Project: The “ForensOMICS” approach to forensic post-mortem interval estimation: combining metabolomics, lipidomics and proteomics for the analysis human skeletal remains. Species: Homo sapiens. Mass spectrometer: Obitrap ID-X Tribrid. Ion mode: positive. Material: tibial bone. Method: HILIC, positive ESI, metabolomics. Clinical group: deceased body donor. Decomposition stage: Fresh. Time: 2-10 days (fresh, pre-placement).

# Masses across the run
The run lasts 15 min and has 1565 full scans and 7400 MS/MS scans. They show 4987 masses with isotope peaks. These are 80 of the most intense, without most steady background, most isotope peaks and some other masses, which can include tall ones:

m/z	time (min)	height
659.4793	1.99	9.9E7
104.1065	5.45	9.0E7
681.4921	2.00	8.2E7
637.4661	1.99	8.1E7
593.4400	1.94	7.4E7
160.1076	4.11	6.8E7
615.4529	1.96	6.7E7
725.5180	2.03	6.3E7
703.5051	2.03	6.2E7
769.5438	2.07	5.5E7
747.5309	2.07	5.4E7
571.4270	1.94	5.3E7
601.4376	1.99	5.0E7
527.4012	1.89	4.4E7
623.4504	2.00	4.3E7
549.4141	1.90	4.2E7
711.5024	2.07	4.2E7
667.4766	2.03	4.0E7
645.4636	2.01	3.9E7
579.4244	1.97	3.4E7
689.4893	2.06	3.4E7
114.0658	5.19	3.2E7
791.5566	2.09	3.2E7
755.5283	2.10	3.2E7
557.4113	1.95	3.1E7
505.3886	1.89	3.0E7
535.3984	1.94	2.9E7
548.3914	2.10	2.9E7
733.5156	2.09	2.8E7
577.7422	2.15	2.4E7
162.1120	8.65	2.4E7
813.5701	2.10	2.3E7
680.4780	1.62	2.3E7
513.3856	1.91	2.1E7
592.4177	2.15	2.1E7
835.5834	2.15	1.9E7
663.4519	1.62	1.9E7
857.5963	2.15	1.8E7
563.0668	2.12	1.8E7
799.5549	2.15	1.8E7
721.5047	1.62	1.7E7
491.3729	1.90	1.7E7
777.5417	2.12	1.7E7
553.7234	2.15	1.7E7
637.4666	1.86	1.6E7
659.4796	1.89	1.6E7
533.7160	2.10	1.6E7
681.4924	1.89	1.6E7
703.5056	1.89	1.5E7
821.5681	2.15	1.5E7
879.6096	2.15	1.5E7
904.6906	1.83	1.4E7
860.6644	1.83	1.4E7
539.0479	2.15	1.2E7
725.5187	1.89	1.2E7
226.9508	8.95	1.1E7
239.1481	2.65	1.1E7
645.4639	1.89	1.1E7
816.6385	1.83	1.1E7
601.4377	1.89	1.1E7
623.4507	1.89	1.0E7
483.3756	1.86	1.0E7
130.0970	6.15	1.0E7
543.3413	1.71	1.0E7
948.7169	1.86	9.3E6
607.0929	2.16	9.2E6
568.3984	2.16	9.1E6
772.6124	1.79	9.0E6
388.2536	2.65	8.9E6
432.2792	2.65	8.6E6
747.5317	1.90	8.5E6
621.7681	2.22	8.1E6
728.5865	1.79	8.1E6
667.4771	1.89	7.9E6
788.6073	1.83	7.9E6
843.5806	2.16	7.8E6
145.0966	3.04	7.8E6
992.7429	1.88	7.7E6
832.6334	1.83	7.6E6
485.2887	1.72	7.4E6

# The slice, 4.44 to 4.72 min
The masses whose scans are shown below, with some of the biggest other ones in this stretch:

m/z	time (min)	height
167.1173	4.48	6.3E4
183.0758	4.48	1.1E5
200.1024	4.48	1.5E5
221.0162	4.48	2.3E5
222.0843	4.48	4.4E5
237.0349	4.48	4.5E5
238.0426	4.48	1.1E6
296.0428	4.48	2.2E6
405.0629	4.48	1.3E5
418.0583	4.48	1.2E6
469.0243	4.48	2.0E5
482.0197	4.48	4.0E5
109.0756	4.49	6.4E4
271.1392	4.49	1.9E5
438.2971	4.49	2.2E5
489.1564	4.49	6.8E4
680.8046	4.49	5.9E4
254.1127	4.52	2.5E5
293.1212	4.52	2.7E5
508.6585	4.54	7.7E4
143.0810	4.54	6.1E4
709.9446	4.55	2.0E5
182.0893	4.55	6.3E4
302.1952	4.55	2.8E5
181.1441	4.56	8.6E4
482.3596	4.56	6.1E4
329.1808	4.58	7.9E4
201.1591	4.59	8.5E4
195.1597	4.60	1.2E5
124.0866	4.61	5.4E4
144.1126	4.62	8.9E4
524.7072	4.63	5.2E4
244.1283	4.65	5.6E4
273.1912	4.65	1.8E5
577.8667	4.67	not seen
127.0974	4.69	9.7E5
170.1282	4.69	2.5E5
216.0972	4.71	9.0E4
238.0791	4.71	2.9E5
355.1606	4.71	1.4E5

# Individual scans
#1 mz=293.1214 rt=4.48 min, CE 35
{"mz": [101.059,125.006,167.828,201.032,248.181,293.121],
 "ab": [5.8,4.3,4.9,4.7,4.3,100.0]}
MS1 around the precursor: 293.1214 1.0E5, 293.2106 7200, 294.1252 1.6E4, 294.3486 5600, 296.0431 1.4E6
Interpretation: Ion formula probably C11H18N4NaO4+. This scan alone may not settle the call.

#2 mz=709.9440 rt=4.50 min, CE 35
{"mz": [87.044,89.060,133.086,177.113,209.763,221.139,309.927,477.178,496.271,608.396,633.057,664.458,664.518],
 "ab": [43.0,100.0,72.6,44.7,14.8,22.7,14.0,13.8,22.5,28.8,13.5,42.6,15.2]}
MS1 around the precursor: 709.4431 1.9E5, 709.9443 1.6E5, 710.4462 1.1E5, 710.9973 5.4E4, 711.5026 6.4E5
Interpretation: No confident formula. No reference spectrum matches. The spectrum may be mixed.

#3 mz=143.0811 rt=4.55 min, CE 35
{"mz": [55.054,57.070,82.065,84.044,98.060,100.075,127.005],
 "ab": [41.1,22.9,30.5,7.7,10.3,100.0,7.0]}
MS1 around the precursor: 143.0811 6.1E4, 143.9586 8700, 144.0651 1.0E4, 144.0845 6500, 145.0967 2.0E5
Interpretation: The ion is C6H11N2O2+.
Peak formulas, by exact mass: 100.075 = C5H10NO+ (loss of HNCO); 98.060 = C5H8NO+ (loss of CH3NO); 84.044 = C4H6NO+ (loss of C2H5NO); 82.065 = C5H8N+ (loss of CH3NO2); 57.070 = C4H9+ (loss of C2H2N2O2); 55.054 = C4H7+ (loss of C2H4N2O2)

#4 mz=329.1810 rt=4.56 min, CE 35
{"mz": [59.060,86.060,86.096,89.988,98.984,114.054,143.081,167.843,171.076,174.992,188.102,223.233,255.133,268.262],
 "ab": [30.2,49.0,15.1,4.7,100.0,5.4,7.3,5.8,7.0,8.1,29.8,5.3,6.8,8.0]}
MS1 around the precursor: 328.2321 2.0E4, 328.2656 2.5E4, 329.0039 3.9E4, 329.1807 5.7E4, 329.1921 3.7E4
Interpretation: Ion formula probably C14H25N4O5+. The spectrum may be mixed.
Peak formulas, by exact mass: 255.133 = C12H19N2O4+ (loss of C2H6N2O); 188.102 = C7H14N3O3+; 171.076 = C7H11N2O3+; 143.081 = C6H11N2O2+; 114.054 = C5H8NO2+; 86.096 = C5H12N+; 86.060 = C4H8NO+; 59.060 = C2H7N2+

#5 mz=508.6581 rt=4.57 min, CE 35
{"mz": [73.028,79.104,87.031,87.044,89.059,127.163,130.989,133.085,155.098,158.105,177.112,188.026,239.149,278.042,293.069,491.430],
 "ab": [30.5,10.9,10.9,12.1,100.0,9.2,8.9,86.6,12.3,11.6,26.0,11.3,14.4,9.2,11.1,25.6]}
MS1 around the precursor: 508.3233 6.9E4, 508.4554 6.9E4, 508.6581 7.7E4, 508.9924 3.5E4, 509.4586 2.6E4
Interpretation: No confident formula. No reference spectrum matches. The spectrum may be mixed.

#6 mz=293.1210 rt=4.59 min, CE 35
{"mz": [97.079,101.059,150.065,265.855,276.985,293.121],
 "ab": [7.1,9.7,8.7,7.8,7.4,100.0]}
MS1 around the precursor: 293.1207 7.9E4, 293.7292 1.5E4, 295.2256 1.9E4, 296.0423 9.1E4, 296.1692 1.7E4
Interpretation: Ion formula probably C11H18N4NaO4+.

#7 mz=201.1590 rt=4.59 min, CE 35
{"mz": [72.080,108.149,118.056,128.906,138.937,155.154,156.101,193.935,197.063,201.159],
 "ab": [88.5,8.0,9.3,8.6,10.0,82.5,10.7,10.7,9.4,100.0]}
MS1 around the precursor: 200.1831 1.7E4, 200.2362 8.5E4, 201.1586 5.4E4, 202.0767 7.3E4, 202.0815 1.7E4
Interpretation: The ion is C10H21N2O2+.
Peak formulas, by exact mass: 201.159 = C10H21N2O2+ (precursor); 156.101 = C8H14NO2+ (loss of C2H7N); 155.154 = C9H19N2+ (loss of CH2O2); 72.080 = C4H10N+

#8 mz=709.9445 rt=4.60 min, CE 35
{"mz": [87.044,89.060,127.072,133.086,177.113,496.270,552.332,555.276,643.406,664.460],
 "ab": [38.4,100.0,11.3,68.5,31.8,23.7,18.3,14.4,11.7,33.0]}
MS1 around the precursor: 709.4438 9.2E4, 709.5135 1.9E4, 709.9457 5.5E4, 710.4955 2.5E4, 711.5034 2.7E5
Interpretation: No confident formula. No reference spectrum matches. The spectrum may be mixed.

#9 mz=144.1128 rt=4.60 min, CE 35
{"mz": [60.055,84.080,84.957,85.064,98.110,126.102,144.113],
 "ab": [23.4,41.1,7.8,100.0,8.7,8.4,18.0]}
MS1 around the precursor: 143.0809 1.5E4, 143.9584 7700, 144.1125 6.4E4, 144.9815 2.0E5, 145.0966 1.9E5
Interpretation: Likely formula C6H13N3O ([M+H]+, ion C6H14N3O+).
Possible structures for C6H13N3O [M+H]+ (probability): 2-(4-oxopentyl)guanidine, CC(=O)CCCN=C(N)N 0.28; none of these 0.72
Peak formulas, by exact mass: 144.113 = C6H14N3O+ (precursor); 126.102 = C6H12N3+ (loss of H2O); 85.064 = C5H9O+ (loss of CH5N3); 84.080 = C5H10N+ (loss of CH4N2O)

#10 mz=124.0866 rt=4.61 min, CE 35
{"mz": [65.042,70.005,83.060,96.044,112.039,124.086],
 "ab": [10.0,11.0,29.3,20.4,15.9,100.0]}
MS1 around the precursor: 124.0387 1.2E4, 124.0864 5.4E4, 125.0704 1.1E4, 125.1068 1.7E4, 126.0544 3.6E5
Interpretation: The ion is C6H10N3+.

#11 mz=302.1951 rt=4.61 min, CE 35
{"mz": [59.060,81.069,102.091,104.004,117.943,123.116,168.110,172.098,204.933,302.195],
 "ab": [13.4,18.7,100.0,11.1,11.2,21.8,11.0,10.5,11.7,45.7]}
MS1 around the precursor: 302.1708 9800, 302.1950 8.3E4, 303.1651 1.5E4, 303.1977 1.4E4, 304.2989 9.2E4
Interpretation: Tentatively CC1(C)CC(OC(=O)CCC(=O)O)CC(C)(C)N1CCO (C15H27NO5, [M+H]+). This scan alone may not settle the call.
Possible structures for C15H27NO5 [M+H]+ (probability): CC1(C)CC(OC(=O)CCC(=O)O)CC(C)(C)N1CCO 0.65; none of these 0.35
Peak formulas, by exact mass: 302.195 = C15H28NO5+ (precursor); 123.116 = C9H15+; 102.091 = C5H12NO+; 81.069 = C6H9+

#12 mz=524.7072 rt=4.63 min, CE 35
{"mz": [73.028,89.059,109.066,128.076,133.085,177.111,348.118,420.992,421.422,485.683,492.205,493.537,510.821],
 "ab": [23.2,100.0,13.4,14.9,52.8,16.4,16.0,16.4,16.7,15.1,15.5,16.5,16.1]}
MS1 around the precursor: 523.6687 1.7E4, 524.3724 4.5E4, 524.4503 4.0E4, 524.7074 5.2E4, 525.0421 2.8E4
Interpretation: No confident formula. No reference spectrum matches. The spectrum may be mixed.

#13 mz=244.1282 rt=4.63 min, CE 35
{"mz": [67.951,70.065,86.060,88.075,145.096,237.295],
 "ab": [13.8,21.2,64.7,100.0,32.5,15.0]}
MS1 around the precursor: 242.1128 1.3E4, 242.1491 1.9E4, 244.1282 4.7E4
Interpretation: The ion is C10H18N3O4+.
Possible structures for C10H17N3O4 [M+H]+ (probability): CC(=O)NCC(=O)NCC(=O)N1CCOCC1 (in silico) 0.14; none of these 0.86
Peak formulas, by exact mass: 145.096 = C6H13N2O2+ (loss of C4H5NO2); 88.075 = C4H10NO+; 86.060 = C4H8NO+; 70.065 = C4H8N+

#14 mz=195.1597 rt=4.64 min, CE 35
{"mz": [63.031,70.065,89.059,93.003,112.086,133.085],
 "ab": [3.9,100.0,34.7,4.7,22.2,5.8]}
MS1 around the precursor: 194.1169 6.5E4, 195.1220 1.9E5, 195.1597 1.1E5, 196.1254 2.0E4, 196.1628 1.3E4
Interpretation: Ion formula probably C10H19N4+. The spectrum may be mixed.
Peak formulas, by exact mass: 112.086 = C5H10N3+ (loss of C5H9N); 70.065 = C4H8N+

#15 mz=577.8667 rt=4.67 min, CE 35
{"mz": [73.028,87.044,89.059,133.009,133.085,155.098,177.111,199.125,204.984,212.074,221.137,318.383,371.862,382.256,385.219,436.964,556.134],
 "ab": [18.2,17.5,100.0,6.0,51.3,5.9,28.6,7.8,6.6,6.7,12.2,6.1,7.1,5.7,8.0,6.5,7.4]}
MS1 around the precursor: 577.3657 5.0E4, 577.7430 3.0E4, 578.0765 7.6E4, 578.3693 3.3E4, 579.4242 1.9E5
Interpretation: No confident formula. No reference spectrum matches.

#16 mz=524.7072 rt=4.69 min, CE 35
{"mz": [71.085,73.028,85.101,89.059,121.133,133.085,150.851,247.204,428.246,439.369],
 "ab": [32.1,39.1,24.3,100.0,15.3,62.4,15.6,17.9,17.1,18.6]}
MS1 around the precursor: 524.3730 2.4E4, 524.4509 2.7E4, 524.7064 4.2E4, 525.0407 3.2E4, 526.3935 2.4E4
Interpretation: No confident formula. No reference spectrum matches. The spectrum may be mixed.

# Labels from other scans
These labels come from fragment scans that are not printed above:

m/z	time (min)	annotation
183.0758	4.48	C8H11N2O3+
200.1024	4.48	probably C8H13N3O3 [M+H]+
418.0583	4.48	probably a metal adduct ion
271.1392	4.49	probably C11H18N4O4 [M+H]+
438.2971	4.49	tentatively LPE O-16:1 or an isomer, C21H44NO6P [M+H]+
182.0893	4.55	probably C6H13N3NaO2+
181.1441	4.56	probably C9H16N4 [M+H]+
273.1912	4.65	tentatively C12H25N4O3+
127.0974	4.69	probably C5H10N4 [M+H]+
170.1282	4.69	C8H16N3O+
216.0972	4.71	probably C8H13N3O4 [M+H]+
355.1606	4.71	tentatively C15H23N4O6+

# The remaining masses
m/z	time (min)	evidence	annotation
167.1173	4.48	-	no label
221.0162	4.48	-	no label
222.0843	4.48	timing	probably [M+Na]+ of the molecule that gives 200.1024 (C8H13N3O3)
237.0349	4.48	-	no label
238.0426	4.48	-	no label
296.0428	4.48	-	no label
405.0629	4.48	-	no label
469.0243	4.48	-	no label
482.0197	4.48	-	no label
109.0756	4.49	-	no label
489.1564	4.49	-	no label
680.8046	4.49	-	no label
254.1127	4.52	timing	probably [M+H-NH3]+ of the molecule that gives 271.1392 (C11H18N4O4)
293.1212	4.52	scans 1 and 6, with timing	probably [M+Na]+ of the molecule that gives 271.1392 (C11H18N4O4)
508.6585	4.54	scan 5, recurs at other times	no label (perhaps background, or a peak's tail)
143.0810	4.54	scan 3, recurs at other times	C6H11N2O2+ (perhaps background, or a peak's tail)
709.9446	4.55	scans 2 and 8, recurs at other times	no label (perhaps background, or a peak's tail)
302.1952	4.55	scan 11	tentatively CC1(C)CC(OC(=O)CCC(=O)O)CC(C)(C)N1CCO, C15H27NO5 [M+H]+, usually a lab contaminant
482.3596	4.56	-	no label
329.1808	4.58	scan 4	tentatively C14H25N4O5+ (the spectrum may be mixed)
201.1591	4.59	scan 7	C10H21N2O2+
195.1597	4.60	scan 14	tentatively C10H19N4+ (the spectrum may be mixed)
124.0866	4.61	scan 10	probably C6H10N3+
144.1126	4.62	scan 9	probably C6H13N3O [M+H]+
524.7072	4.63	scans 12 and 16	no label
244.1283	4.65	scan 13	C10H18N3O4+
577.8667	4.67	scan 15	no label
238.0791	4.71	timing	probably [M+Na]+ of the molecule that gives 216.0972 (C8H13N3O4)

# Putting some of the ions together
- At 4.48 min, 2 masses probably come from one molecule, C8H13N3O3: 200.1024 [M+H]+ and 222.0843 [M+Na]+.
- At 4.49 min, 3 masses probably come from one molecule, C11H18N4O4: 271.1392 [M+H]+, 293.1212 [M+Na]+ and 254.1127 [M+H-NH3]+.
- At 4.71 min, 2 masses probably come from one molecule, C8H13N3O4: 216.0972 [M+H]+ and 238.0791 [M+Na]+.